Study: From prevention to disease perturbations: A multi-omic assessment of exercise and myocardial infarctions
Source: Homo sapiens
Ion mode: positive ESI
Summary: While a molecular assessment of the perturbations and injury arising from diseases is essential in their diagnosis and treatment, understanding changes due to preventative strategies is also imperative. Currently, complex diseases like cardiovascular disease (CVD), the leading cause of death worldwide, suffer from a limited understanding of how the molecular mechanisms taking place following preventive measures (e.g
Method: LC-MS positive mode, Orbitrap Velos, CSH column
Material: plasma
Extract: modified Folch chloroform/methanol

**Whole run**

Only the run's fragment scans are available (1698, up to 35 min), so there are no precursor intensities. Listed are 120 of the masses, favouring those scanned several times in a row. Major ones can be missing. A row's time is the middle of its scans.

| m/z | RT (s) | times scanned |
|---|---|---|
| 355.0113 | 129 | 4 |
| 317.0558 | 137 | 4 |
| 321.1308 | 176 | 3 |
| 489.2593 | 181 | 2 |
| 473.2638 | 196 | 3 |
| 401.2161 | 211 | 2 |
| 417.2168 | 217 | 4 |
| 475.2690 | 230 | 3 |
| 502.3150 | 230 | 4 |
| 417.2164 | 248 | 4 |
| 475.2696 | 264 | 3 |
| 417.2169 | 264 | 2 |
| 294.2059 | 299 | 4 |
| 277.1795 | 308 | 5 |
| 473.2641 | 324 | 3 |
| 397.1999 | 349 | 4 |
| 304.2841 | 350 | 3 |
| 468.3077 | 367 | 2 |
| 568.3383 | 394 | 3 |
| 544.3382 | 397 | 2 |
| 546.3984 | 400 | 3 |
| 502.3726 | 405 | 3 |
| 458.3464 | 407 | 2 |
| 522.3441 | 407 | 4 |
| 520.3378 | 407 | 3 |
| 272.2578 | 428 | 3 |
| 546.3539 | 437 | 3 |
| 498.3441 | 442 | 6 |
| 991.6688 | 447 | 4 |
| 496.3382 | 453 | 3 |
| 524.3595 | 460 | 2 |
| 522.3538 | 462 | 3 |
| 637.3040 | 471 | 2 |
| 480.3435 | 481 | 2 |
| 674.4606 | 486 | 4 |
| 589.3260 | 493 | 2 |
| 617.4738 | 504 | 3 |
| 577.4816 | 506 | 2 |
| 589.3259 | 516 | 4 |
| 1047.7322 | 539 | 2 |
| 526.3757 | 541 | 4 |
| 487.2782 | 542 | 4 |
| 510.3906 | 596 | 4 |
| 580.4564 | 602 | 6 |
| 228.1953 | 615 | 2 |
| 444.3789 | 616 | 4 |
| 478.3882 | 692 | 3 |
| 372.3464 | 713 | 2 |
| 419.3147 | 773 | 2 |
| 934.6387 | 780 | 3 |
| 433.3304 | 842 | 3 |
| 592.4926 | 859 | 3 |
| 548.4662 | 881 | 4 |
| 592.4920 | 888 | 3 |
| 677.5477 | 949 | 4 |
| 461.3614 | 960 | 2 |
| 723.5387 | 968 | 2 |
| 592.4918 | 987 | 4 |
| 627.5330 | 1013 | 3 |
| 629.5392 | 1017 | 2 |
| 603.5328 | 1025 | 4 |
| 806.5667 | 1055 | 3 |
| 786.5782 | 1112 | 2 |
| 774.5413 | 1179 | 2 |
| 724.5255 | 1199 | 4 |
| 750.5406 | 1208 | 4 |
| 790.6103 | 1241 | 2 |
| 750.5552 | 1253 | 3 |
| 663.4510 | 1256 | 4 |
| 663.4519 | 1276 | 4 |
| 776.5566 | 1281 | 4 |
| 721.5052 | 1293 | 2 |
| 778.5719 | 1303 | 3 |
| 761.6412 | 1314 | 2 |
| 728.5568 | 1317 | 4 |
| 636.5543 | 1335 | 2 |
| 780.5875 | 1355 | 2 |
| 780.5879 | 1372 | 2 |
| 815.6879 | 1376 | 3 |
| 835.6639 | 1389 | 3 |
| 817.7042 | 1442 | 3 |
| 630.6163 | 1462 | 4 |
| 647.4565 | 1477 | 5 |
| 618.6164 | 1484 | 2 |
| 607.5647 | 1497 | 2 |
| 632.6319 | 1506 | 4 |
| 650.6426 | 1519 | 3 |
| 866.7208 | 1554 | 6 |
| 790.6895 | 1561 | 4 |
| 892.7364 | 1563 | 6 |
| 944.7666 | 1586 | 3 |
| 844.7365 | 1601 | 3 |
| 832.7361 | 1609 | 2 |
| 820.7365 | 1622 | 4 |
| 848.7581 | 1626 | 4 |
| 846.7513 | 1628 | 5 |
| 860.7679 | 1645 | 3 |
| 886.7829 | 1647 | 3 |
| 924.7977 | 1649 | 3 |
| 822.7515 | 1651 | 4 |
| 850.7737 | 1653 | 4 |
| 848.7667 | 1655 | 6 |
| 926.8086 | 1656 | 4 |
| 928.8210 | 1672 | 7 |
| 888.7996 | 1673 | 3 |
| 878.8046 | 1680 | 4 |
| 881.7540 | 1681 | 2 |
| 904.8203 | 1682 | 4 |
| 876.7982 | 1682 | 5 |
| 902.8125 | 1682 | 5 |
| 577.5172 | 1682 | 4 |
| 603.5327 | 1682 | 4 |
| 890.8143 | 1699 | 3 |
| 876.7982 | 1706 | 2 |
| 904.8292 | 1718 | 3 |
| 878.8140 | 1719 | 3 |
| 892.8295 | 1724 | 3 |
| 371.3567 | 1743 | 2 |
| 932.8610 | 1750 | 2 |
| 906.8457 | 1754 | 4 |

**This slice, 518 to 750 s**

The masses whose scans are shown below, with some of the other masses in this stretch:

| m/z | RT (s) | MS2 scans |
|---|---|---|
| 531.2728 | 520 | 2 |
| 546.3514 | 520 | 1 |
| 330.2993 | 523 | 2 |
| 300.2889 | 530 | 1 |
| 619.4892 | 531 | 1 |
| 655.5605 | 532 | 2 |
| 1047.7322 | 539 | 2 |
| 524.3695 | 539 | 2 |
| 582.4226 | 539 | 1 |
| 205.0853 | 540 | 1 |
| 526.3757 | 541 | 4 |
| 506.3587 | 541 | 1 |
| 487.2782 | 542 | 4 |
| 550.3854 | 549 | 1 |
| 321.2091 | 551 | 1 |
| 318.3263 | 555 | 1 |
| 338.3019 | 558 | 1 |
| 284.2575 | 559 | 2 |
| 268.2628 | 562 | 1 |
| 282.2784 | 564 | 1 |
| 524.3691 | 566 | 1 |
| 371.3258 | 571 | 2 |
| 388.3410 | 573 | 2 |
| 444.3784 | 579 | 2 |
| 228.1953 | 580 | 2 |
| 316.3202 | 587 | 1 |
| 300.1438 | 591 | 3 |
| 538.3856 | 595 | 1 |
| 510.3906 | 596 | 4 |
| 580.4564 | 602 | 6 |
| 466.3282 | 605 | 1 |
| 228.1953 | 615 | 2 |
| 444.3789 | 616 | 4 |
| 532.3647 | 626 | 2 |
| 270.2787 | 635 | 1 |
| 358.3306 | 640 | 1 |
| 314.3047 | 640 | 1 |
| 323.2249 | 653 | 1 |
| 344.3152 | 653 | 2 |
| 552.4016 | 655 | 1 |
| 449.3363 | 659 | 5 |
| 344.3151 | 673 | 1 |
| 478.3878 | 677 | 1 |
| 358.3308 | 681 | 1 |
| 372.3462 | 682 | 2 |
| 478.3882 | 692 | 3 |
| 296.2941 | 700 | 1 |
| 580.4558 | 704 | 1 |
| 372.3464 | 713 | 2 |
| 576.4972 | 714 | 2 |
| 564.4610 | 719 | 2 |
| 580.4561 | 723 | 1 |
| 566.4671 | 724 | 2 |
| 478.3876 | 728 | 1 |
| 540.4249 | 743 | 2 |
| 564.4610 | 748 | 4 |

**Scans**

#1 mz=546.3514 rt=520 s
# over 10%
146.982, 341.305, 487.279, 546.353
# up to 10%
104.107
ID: Likely the lipid LPC 18:0 (C26H54NO7P, [M+Na]+). Confidence 0.74.
Fragment ions:
104.107 C5H14NO+
146.982 C2H5NaO4P+
341.305 C21H41O3+
487.279 C23H45NaO7P+ (loss of C3H9N)
546.353 C26H54NNaO7P+ (precursor)

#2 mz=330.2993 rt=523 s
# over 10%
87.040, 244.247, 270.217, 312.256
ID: Composition C19H40NO3+; not identified further.

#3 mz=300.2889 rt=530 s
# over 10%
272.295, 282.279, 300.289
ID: Ion C18H38NO2+, likely [M+H]+ of C18H37NO2; structure open. Confidence 0.84.
Fragment ions:
272.295 C17H38NO+ (loss of CO)
282.279 C18H36NO+ (loss of H2O)
300.289 C18H38NO2+ (precursor)

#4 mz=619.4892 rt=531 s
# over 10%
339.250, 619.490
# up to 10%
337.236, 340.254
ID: Ion formula probably C36H68NaO6+. Confidence 0.61.
Fragment ions:
339.250 C18H36NaO4+
619.490 C36H68NaO6+ (precursor)

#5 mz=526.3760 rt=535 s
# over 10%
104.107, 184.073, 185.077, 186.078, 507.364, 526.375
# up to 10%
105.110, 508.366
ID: Composition C26H55NO7P+; not identified further. Confidence 0.97. Class: Glycerophospholipids. The selected precursor is its M+2 isotope peak.

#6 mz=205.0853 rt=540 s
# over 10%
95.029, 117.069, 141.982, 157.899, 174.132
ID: Ion C12H13O3+, likely [M+H]+ of C12H12O3; structure open.

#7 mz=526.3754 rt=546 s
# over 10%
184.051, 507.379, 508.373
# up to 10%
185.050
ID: Ion formula probably C26H55NO7P+. The selected precursor is its M+2 isotope peak.

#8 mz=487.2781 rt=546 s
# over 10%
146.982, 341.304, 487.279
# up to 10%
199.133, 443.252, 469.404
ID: Ion C23H45NaO7P+, likely [M+Na]+ of C23H45O7P; structure open. Confidence 0.90. Class: Glycerophospholipids.
Fragment ions:
146.982 C2H5NaO4P+
199.133 C11H19O3+
341.304 C21H41O3+ (loss of C2H4NaO4P)
443.252 C21H41NaO6P+ (loss of C2H4O)
487.279 C23H45NaO7P+ (precursor)
Ranked candidates for C23H45O7P [M+Na]+:
CCCCCCCCCCCCCCCCCC(=O)OCC(O)COP1(=O)OCCO1 (in silico), p=19%
not listed, p=81%

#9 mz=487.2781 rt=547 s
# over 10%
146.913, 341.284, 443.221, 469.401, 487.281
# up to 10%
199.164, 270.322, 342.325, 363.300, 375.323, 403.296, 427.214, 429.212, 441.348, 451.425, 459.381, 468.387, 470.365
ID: Ion formula probably C23H45NaO7P+. This scan alone may not settle the call.

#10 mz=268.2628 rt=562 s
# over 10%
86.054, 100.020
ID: Ion formula probably C17H34NO+. This scan alone may not settle the call.

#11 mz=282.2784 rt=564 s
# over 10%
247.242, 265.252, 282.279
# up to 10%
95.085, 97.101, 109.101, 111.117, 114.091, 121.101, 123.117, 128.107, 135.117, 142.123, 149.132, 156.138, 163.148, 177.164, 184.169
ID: A weak lead: FA 18:1 amide, C18H35NO, [M+H]+. Confidence 0.61.
Fragment ions:
95.085 C7H11+ (loss of C11H25NO)
97.101 C7H13+ (loss of C11H23NO)
109.101 C8H13+ (loss of C10H23NO)
111.117 C8H15+ (loss of C10H21NO)
114.091 C6H12NO+ (loss of C12H24)
121.101 C9H13+
123.117 C9H15+ (loss of C9H21NO)
128.107 C7H14NO+ (loss of C11H22)
135.117 C10H15+
142.123 C8H16NO+ (loss of C10H20)
149.132 C11H17+
156.138 C9H18NO+ (loss of C9H18)
184.169 C11H22NO+ (loss of C7H14)
247.242 C18H31+ (loss of H2O + NH3)
265.252 C18H33O+ (loss of NH3)
282.279 C18H36NO+ (precursor)

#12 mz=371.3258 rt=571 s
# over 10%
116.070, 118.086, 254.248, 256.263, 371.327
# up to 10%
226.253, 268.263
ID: Composition C21H43N2O3+; not identified further. Confidence 0.93.
Fragment ions:
116.070 C5H10NO2+
118.086 C5H12NO2+
226.253 C15H32N+ (loss of C6H11NO3)
254.248 C16H32NO+ (loss of C5H11NO2)
256.263 C16H34NO+ (loss of C5H9NO2)
268.263 C17H34NO+ (loss of C4H9NO2)
371.327 C21H43N2O3+ (precursor)

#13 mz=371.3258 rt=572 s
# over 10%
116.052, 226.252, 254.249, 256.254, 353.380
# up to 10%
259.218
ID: Composition C21H43N2O3+; not identified further. This scan alone may not settle the call.

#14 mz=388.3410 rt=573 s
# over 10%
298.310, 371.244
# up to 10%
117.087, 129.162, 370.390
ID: Ion formula probably C22H46NO4+. Confidence 0.71.
Fragment ions:
298.310 C19H40NO+ (loss of C3H6O3)
Ranked candidates for C22H42O4 [M+NH4]+:
Dioctyl adipate, CCCCCCCCOC(=O)CCCCC(=O)OCCCCCCCC, p=14%
Di(2-ethylhexyl) adipate, CCCCC(CC)COC(=O)CCCCC(=O)OCC(CC)CCCC, p=6%
4-octadecoxy-4-oxobutanoic acid, CCCCCCCCCCCCCCCCCCOC(=O)CCC(=O)O, p=3%
not listed, p=77%

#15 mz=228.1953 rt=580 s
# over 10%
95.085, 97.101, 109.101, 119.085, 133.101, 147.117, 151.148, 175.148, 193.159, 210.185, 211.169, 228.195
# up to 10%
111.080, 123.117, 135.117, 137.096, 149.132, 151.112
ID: Composition C13H26NO2+; not identified further. Confidence 1.00. Class: Fatty Acyls.
Fragment ions:
95.085 C7H11+ (loss of C6H15NO2)
97.101 C7H13+ (loss of C6H13NO2)
109.101 C8H13+ (loss of C5H13NO2)
111.080 C7H11O+ (loss of C6H15NO)
119.085 C9H11+
123.117 C9H15+ (loss of C4H11NO2)
133.101 C10H13+
135.117 C10H15+
147.117 C11H15+
149.132 C11H17+
151.112 C10H15O+
151.148 C11H19+ (loss of C2H7NO2)
175.148 C13H19+ (loss of 2 H2O + NH3)
193.159 C13H21O+ (loss of H2O + NH3)
210.185 C13H24NO+ (loss of H2O)
211.169 C13H23O2+ (loss of NH3)
228.195 C13H26NO2+ (precursor)

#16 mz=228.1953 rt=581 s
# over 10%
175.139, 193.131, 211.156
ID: Composition C13H26NO2+; not identified further. This scan alone may not settle the call. Some main peaks are unassigned, so the spectrum may be mixed.

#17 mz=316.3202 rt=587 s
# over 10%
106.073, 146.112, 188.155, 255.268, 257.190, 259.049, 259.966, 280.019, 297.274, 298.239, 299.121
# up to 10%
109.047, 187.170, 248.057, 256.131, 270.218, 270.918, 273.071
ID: Ion formula probably C19H42NO2+.

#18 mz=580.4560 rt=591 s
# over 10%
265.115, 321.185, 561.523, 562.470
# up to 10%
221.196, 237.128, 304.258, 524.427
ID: Ion formula probably C34H62NO6+. This scan alone may not settle the call. Some main peaks are unassigned, so the spectrum may be mixed.

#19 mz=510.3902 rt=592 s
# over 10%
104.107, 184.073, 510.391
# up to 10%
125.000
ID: Likely the lipid LPC O-18:0 (C26H56NO6P, [M+H]+). Confidence 0.76.
Fragment ions:
104.107 C5H14NO+
125.000 C2H6O4P+
184.073 C5H15NO4P+
510.391 C26H57NO6P+ (precursor)

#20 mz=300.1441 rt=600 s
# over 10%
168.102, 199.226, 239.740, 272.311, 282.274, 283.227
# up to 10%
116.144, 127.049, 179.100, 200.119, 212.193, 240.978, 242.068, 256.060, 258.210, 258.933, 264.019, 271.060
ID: Losses from the precursor: C5H8O4 to 168.102. Low-mass fragments fit 168.102 C9H14NO2+, 116.144 C7H18N+.

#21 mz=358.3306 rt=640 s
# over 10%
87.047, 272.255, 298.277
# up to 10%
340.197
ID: Ion formula probably C21H44NO3+. This scan alone may not settle the call. Some main peaks are unassigned, so the spectrum may be mixed.

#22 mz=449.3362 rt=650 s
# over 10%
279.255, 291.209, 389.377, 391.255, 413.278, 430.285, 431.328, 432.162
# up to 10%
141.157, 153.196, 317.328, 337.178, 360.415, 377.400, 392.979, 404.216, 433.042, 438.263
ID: Ion formula probably C26H45N2O4+. Confidence 0.80.
Fragment ions:
431.328 C26H43N2O3+ (loss of H2O)

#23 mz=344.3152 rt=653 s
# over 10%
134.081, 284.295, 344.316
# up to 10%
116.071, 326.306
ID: Composition C20H42NO3+; not identified further. Confidence 0.99.
Fragment ions:
116.071 C5H10NO2+
134.081 C5H12NO3+
284.295 C18H38NO+ (loss of C2H4O2)
326.306 C20H40NO2+ (loss of H2O)
344.316 C20H42NO3+ (precursor)

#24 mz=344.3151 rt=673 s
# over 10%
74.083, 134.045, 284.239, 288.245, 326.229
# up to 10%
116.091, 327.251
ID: Ion formula probably C20H42NO3+. This scan alone may not settle the call.

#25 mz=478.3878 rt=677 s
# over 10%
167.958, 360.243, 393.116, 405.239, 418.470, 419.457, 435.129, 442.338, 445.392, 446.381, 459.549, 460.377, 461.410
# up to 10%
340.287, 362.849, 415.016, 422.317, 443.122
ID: Composition C29H52NO4+; not identified further. Some main peaks are unassigned, so the spectrum may be mixed.

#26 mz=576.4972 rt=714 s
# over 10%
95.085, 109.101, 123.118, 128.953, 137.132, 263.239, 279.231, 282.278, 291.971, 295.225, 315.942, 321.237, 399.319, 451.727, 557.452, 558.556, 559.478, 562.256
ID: Composition C36H66NO4+; not identified further. Confidence 0.98.
Fragment ions:
95.085 C7H11+
109.101 C8H13+
123.118 C9H15+
137.132 C10H17+
279.231 C18H31O2+
282.278 C18H36NO+
295.225 C18H31O3+

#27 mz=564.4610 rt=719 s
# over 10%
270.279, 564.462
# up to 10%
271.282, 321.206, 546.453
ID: Ion C34H62NO5+; neutral C34H61NO5, RDBE 5; structure open.
Fragment ions:
270.279 C17H36NO+
321.206 C19H29O4+
546.453 C34H60NO4+ (loss of H2O)
564.462 C34H62NO5+ (precursor)

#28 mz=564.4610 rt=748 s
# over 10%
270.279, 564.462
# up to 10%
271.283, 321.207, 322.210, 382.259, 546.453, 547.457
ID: Formula C34H61NO5 ([M+H]+), rings plus double bonds: 5. No structure assigned.
Fragment ions:
270.279 C17H36NO+
321.207 C19H29O4+
382.259 C21H36NO5+ (loss of C13H26)
546.453 C34H60NO4+ (loss of H2O)
564.462 C34H62NO5+ (precursor)

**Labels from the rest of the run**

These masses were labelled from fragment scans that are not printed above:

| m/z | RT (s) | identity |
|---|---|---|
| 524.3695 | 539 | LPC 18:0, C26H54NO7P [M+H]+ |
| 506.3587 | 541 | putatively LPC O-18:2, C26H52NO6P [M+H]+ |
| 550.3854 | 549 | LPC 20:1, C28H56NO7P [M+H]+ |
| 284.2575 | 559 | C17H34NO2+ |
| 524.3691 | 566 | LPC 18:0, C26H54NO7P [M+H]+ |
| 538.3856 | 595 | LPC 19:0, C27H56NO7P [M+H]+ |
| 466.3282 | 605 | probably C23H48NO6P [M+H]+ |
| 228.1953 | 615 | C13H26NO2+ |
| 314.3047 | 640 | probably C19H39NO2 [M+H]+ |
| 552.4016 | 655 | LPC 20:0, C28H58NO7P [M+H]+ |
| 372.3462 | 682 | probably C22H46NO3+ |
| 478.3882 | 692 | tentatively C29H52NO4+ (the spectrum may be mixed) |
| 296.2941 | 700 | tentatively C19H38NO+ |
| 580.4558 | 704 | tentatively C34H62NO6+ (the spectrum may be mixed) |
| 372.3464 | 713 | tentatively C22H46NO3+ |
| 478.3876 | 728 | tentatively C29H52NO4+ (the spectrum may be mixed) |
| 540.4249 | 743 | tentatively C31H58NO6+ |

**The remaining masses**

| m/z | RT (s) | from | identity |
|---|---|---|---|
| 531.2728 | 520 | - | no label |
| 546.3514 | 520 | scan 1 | likely LPC 18:0, C26H54NO7P [M+Na]+ |
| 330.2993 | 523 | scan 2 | probably C19H40NO3+ |
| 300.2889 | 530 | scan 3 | probably C18H37NO2 [M+H]+ |
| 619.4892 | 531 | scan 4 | tentatively C36H68NaO6+ |
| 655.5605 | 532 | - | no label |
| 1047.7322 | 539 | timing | probably [2M+H]+ of the molecule that gives 524.3695 (LPC 18:0) |
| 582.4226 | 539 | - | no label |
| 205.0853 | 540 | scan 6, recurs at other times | probably C12H12O3 [M+H]+ (perhaps background, or a peak's tail) |
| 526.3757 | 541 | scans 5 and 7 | perhaps an isotope peak of C26H55NO7P+ |
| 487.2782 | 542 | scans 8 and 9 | probably C23H45O7P [M+Na]+ |
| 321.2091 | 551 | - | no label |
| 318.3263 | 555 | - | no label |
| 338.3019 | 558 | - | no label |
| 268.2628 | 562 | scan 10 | tentatively C17H34NO+ |
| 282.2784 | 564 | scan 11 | tentatively FA 18:1 amide, C18H35NO [M+H]+, usually a lab contaminant |
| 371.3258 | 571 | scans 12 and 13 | C21H43N2O3+ |
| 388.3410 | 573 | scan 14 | tentatively C22H46NO4+ |
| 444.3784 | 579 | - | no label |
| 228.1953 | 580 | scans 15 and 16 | C13H26NO2+ |
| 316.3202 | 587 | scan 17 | tentatively C19H42NO2+ |
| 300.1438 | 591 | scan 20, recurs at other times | no label (perhaps background, or a peak's tail) |
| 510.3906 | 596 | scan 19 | likely LPC O-18:0, C26H56NO6P [M+H]+ |
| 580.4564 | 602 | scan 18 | tentatively C34H62NO6+ (the spectrum may be mixed) |
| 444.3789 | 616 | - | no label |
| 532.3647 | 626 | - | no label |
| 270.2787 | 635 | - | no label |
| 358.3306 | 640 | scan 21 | tentatively C21H44NO3+ (the spectrum may be mixed) |
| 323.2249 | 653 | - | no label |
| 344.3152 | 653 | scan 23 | C20H42NO3+ |
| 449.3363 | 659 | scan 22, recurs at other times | tentatively C26H45N2O4+ (perhaps background, or a peak's tail) |
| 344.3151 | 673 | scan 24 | tentatively C20H42NO3+ |
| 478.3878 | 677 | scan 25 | probably C29H52NO4+ (the spectrum may be mixed) |
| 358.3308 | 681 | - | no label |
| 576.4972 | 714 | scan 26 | C36H66NO4+ |
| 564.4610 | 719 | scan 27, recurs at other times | C34H62NO5+ (perhaps background, or a peak's tail) |
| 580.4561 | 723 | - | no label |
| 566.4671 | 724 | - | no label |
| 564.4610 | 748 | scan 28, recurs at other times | probably C34H61NO5 [M+H]+ (perhaps background, or a peak's tail) |

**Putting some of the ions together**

- At 539 s, 2 masses probably come from one molecule, LPC 18:0 (C26H54NO7P): 524.3695 [M+H]+ and 1047.7322 [2M+H]+.